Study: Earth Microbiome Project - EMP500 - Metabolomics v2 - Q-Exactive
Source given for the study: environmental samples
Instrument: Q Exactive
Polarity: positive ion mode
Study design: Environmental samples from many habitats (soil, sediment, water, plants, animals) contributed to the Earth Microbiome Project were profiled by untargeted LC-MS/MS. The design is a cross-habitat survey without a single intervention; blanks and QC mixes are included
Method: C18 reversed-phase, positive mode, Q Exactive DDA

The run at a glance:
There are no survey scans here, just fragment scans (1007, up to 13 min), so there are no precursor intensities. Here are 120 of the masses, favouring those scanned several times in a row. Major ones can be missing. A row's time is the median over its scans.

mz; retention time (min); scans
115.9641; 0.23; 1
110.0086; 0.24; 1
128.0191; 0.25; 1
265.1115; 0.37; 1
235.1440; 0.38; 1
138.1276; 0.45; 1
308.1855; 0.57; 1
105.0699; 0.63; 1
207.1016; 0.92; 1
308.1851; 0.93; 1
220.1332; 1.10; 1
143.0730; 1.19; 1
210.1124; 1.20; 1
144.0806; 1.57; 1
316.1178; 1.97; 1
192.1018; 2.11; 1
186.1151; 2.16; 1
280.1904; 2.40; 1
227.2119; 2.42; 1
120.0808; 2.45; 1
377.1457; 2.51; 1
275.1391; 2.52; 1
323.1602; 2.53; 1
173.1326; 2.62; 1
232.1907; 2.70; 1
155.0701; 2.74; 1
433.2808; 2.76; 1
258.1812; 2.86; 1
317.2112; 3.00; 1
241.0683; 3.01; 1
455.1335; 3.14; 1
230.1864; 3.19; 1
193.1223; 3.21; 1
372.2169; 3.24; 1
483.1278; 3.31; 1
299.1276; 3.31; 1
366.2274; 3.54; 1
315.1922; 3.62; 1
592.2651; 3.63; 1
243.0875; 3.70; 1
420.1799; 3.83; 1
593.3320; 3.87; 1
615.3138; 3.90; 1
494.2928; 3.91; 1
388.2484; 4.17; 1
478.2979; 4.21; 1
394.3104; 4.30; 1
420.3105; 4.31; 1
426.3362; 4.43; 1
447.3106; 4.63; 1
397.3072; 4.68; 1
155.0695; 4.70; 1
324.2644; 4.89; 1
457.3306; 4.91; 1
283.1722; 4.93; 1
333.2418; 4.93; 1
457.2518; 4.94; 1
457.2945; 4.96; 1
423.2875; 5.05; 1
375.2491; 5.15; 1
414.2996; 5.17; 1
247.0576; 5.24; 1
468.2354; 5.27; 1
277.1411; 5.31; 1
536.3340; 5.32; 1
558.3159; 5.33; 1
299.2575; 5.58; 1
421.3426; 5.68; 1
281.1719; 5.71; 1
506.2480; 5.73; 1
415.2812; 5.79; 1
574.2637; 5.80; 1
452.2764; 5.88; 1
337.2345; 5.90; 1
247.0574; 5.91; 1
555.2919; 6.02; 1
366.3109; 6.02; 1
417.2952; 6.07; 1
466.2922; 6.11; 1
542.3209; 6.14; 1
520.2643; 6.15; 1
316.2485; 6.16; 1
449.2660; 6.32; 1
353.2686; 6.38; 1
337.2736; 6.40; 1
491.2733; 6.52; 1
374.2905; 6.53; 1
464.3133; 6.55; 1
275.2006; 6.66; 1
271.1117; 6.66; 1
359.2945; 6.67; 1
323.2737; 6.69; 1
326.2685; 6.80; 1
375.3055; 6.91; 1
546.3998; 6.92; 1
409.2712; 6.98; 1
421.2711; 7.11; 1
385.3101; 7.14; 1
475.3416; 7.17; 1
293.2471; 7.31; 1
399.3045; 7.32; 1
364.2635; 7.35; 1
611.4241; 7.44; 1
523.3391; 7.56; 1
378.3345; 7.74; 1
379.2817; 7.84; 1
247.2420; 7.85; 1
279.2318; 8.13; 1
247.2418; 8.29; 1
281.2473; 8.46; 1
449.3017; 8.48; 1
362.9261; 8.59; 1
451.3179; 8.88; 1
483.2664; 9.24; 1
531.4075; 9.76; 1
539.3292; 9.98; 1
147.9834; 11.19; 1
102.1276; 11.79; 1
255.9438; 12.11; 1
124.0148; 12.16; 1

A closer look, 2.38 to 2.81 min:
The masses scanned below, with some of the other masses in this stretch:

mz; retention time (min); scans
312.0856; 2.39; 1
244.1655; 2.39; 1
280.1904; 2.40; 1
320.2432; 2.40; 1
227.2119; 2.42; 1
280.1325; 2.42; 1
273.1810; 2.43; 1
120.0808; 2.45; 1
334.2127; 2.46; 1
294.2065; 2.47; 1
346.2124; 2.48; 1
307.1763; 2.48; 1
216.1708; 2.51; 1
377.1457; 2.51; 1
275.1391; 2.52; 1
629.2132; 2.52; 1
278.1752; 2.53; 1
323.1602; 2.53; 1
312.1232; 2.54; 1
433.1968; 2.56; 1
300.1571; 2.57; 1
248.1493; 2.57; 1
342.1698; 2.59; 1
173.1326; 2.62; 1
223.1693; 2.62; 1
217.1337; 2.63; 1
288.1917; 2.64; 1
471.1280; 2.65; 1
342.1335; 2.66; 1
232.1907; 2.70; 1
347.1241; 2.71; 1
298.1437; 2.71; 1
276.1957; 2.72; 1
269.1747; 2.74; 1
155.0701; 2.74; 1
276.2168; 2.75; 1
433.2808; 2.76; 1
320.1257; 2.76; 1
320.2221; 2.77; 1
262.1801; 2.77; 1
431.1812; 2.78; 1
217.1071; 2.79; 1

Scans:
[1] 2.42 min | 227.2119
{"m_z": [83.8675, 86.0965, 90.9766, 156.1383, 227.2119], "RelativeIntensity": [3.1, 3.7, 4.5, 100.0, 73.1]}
Ion formula C13H27N2O+; adduct and structure open.

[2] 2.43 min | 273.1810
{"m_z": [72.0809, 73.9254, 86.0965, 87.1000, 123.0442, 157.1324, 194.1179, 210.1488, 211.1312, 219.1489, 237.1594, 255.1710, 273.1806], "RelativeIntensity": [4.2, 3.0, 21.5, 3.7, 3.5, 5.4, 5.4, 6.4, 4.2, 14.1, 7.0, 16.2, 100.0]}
Ion formula probably C13H25N2O4+.

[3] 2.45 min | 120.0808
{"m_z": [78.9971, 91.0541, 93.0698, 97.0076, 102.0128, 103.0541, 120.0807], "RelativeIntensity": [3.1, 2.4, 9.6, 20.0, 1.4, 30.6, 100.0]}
Assigned ions: 103.0541 C8H7+, 93.0698 C7H9+, 91.0541 C7H7+. Ion formula C8H10N+; adduct and structure open.

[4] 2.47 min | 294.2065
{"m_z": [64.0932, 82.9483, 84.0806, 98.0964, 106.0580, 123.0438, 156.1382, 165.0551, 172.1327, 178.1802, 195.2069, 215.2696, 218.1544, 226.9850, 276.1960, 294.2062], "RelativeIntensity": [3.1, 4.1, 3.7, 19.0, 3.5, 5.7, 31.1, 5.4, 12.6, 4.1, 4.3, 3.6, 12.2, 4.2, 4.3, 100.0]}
Assigned product ions: 218.1544 C14H20NO+, 172.1327 C9H18NO2+, 156.1382 C9H18NO+, 98.0964 C6H12N+. C17H28NO3+; most likely C17H27NO3 as [M+H]+. No structure assigned.

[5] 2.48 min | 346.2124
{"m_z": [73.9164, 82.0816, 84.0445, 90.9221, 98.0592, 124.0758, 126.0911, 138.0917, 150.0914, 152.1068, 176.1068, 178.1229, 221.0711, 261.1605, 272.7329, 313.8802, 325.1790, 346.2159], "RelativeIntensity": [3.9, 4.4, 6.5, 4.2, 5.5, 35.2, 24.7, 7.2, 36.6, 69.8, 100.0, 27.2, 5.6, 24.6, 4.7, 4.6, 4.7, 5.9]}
Fragments: 176.1068 C11H14NO+, 152.1068 C9H14NO+, 150.0914 C9H12NO+, 124.0758 C7H10NO+. Ion formula probably C19H28N3O3+.

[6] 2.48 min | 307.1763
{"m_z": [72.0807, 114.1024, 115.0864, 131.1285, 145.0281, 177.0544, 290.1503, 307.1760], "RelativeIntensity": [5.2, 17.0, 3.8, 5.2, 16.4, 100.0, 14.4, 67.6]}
Characteristic ions: 177.0544 feruloyl acylium. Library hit: Feruloyl agmatine; C15H22N4O3; [M+H]+; COc1cc(C=CC(=O)NCCCCN=C(N)N)ccc1O.

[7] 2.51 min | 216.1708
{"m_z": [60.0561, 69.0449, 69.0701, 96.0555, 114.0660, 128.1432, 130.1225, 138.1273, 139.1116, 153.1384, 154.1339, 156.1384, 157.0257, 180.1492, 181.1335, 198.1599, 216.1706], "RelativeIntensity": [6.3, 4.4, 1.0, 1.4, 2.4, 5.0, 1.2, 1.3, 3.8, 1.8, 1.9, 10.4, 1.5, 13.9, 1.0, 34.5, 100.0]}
Fragment formulas: 198.1599 C10H20N3O+, 180.1492 C10H18N3+, 156.1384 C9H18NO+, 139.1116 C9H15O+, 128.1432 C8H18N+, 69.0449 C3H5N2+. C10H22N3O2+; most likely C10H21N3O2 as [M+H]+. No structure assigned.

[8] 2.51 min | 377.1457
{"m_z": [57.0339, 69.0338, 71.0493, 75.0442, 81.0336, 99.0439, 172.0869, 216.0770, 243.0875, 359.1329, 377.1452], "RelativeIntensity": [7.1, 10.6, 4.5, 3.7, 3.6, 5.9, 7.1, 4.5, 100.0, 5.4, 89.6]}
Fragments: 243.0875 C12H11N4O2+, 69.0338 C4H5O+. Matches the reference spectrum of Riboflavin. Formula C17H20N4O6, ion [M+H]+, structure Cc1cc2nc3c(=O)[nH]c(=O)nc-3n(CC(O)C(O)C(O)CO)c2cc1C.

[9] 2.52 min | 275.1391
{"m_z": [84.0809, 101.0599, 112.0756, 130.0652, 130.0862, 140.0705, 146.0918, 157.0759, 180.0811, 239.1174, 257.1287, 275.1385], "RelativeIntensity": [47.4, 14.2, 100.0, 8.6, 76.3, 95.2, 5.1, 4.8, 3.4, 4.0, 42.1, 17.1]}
C15H19N2O3+; most likely C15H18N2O3 as [M+H]+. No structure assigned.
Chance of each structure for C15H18N2O3 [M+H]+: O=C(O)CCCCNCC(=O)c1c[nH]c2ccccc12 (in silico): 0.10 | something else: 0.90

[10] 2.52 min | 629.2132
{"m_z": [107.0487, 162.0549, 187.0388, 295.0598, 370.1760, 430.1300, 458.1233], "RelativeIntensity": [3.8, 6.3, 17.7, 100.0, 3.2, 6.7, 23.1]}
Candidate ion formulas, none certain: C34H33N2O10+, score 0.27.

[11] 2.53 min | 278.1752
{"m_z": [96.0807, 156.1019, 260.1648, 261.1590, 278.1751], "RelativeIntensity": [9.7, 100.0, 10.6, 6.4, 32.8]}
Peaks explained: 260.1648 C16H22NO2+, 156.1019 C8H14NO2+, 96.0807 C6H10N+. C16H24NO3+; most likely C16H23NO3 as [M+H]+. No structure assigned.
Chance of each structure for C16H23NO3 [M+H]+: CN1C(CC(=O)O)CCCC1CC(O)c1ccccc1 (in silico): 0.17 | something else: 0.83

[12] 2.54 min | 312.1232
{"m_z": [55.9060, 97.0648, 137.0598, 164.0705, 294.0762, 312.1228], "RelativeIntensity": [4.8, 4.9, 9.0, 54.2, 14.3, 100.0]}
Fragments: 164.0705 C9H10NO2+, 137.0598 C8H9O2+, 97.0648 C6H9O+. C18H18NO4+; most likely C18H17NO4 as [M+H]+. No structure assigned.

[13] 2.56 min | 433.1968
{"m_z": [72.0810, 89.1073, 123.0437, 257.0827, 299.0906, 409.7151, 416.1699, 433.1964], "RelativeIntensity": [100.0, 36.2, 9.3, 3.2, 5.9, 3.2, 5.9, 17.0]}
Candidate ion formulas, none certain: C22H29N2O7+, score 0.90. Top candidate: [M+H]+ of C22H28N2O7. Under C22H29N2O7+: peaks explained: 416.1699 C22H26NO7+, 299.0906 C17H15O5+, 123.0437 C7H7O2+, 89.1073 C4H13N2+, 72.0810 C4H10N+.

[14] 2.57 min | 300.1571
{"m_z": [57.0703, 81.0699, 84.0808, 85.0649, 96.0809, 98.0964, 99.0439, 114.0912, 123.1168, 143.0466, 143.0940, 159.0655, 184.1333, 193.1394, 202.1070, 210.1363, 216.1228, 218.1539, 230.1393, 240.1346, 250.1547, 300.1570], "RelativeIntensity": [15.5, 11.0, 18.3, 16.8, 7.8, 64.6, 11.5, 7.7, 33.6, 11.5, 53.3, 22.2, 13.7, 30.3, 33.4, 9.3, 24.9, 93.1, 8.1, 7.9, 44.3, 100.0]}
Appears at about the same time as scan 11, and together they fit one molecule, C16H23NO3, as [M+H]+ there and [M+Na]+ here. That would make the ion C16H23NNaO3+.

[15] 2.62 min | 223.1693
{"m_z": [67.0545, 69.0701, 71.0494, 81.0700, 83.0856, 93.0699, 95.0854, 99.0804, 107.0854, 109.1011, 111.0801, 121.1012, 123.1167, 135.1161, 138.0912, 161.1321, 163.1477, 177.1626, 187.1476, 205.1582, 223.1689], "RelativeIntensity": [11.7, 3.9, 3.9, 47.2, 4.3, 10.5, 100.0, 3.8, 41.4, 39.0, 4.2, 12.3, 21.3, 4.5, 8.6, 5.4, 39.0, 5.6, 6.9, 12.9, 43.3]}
Peaks explained: 163.1477 C12H19+, 123.1167 C9H15+, 109.1011 C8H13+, 107.0854 C8H11+, 95.0854 C7H11+, 81.0700 C6H9+. Ion formula C14H23O2+; adduct and structure open.

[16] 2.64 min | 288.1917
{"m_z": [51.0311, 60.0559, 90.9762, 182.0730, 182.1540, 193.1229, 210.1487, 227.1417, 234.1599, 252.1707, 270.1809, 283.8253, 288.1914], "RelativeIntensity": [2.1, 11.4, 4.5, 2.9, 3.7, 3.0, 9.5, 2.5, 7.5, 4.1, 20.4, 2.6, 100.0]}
Assigned ions: 270.1809 C13H24N3O3+, 252.1707 C13H22N3O2+, 234.1599 C13H20N3O+, 210.1487 C12H20NO2+. C13H26N3O4+; most likely C13H25N3O4 as [M+H]+. No structure assigned.

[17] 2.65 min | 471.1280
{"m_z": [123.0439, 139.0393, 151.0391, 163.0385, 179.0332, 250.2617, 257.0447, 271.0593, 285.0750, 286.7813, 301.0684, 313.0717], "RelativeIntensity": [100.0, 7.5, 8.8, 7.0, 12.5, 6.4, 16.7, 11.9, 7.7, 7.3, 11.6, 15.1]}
Peaks explained: 313.0717 C17H13O6+, 257.0447 C14H9O5+, 123.0439 C7H7O2+. Ion formula C24H23O10+; adduct and structure open.

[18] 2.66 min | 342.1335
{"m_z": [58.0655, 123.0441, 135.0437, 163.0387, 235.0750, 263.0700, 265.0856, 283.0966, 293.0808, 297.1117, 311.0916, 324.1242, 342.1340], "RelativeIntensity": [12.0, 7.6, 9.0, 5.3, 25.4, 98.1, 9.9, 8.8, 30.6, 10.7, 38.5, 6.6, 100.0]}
Fragments: 311.0916 C18H15O5+, 263.0700 C17H11O3+. C19H20NO5+; most likely C19H19NO5 as [M+H]+. No structure assigned.

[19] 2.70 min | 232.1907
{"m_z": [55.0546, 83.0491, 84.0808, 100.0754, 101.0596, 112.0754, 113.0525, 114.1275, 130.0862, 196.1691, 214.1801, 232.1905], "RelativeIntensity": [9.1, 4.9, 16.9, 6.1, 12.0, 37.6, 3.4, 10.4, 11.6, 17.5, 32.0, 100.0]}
Fragment formulas: 214.1801 C12H24NO2+, 196.1691 C12H22NO+, 112.0754 C6H10NO+. C12H26NO3+; most likely C12H25NO3 as [M+H]+. No structure assigned.

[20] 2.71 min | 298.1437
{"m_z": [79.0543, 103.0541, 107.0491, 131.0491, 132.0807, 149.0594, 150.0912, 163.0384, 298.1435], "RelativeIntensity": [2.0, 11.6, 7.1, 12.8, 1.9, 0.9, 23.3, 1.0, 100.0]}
Fragments: 150.0912 C9H12NO+, 131.0491 C9H7O+. Ion formula C18H20NO3+; adduct and structure open.

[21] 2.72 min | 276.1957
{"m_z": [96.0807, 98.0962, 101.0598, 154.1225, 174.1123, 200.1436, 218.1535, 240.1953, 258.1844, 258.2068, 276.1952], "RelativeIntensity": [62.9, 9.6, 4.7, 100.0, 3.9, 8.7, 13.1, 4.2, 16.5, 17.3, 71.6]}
Assigned ions: 258.1844 C17H24NO+, 154.1225 C9H16NO+, 96.0807 C6H10N+. Ion formula C17H26NO2+; adduct and structure open.

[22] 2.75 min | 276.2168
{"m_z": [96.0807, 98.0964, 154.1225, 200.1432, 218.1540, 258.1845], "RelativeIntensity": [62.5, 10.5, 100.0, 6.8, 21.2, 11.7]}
Ion formula C14H30NO4+; adduct and structure open. A better scan would help confirm this.

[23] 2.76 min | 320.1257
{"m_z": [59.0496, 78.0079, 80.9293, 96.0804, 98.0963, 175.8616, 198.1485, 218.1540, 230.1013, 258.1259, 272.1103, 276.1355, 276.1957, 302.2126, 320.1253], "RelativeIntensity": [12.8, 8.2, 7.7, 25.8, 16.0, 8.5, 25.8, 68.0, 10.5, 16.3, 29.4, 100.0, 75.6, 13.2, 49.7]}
Ion formula probably C15H23KNO4+. This ion alone may not settle the call.

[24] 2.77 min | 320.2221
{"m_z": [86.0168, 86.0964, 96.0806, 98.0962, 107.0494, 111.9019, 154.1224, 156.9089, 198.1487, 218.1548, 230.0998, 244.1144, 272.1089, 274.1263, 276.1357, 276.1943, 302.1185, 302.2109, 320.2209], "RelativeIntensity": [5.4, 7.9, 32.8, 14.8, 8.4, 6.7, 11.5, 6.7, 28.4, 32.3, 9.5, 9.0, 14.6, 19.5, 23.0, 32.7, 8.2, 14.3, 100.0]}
Assigned product ions: 302.2109 C19H28NO2+, 218.1548 C14H20NO+, 198.1487 C11H20NO2+, 154.1224 C9H16NO+, 98.0962 C6H12N+, 96.0806 C6H10N+. C19H30NO3+; most likely C19H29NO3 as [M+H]+. No structure assigned.

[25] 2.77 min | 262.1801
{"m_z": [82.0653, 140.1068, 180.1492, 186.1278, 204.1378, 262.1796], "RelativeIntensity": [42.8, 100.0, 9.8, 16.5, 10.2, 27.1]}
Ion formula C16H24NO2+; adduct and structure open.

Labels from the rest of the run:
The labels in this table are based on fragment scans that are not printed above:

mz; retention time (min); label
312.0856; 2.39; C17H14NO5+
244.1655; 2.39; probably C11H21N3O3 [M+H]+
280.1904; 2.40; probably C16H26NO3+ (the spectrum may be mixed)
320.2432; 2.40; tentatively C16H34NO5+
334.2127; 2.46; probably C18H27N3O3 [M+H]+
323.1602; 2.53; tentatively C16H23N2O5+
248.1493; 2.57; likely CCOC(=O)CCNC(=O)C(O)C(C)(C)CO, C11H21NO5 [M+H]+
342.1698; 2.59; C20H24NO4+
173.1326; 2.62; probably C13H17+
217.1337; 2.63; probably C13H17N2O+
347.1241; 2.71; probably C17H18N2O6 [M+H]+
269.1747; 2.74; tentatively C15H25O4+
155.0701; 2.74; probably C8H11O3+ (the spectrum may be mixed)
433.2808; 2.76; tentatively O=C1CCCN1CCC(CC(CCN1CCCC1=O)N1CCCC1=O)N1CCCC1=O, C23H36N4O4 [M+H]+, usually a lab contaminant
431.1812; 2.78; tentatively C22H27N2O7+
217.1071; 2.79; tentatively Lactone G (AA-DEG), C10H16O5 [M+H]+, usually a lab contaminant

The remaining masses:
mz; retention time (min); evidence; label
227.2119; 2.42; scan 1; C13H27N2O+
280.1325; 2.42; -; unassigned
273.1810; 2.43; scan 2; tentatively C13H25N2O4+
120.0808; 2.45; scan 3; C8H10N+
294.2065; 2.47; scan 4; probably C17H27NO3 [M+H]+
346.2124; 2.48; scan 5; tentatively C19H28N3O3+
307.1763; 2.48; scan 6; putatively Feruloyl agmatine, C15H22N4O3 [M+H]+
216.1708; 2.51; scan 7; probably C10H21N3O2 [M+H]+
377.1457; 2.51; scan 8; putatively Riboflavin, C17H20N4O6 [M+H]+
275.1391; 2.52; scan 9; probably C15H18N2O3 [M+H]+
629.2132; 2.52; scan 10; unassigned
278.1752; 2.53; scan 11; probably C16H23NO3 [M+H]+
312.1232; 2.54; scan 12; probably C18H17NO4 [M+H]+
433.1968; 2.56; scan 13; unassigned
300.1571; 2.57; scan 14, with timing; probably [M+Na]+ of the molecule that gives 278.1752 (C16H23NO3)
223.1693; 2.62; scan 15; C14H23O2+
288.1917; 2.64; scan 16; probably C13H25N3O4 [M+H]+
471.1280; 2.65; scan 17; C24H23O10+
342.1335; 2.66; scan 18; probably C19H19NO5 [M+H]+
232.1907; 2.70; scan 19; probably C12H25NO3 [M+H]+
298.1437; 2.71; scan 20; C18H20NO3+
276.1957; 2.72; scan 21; C17H26NO2+
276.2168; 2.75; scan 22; probably C14H30NO4+
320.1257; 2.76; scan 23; tentatively C15H23KNO4+
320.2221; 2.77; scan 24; probably C19H29NO3 [M+H]+
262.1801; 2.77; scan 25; C16H24NO2+

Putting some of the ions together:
- At 2.53 min, 2 masses probably come from one molecule, C16H23NO3: 278.1752 [M+H]+ and 300.1571 [M+Na]+.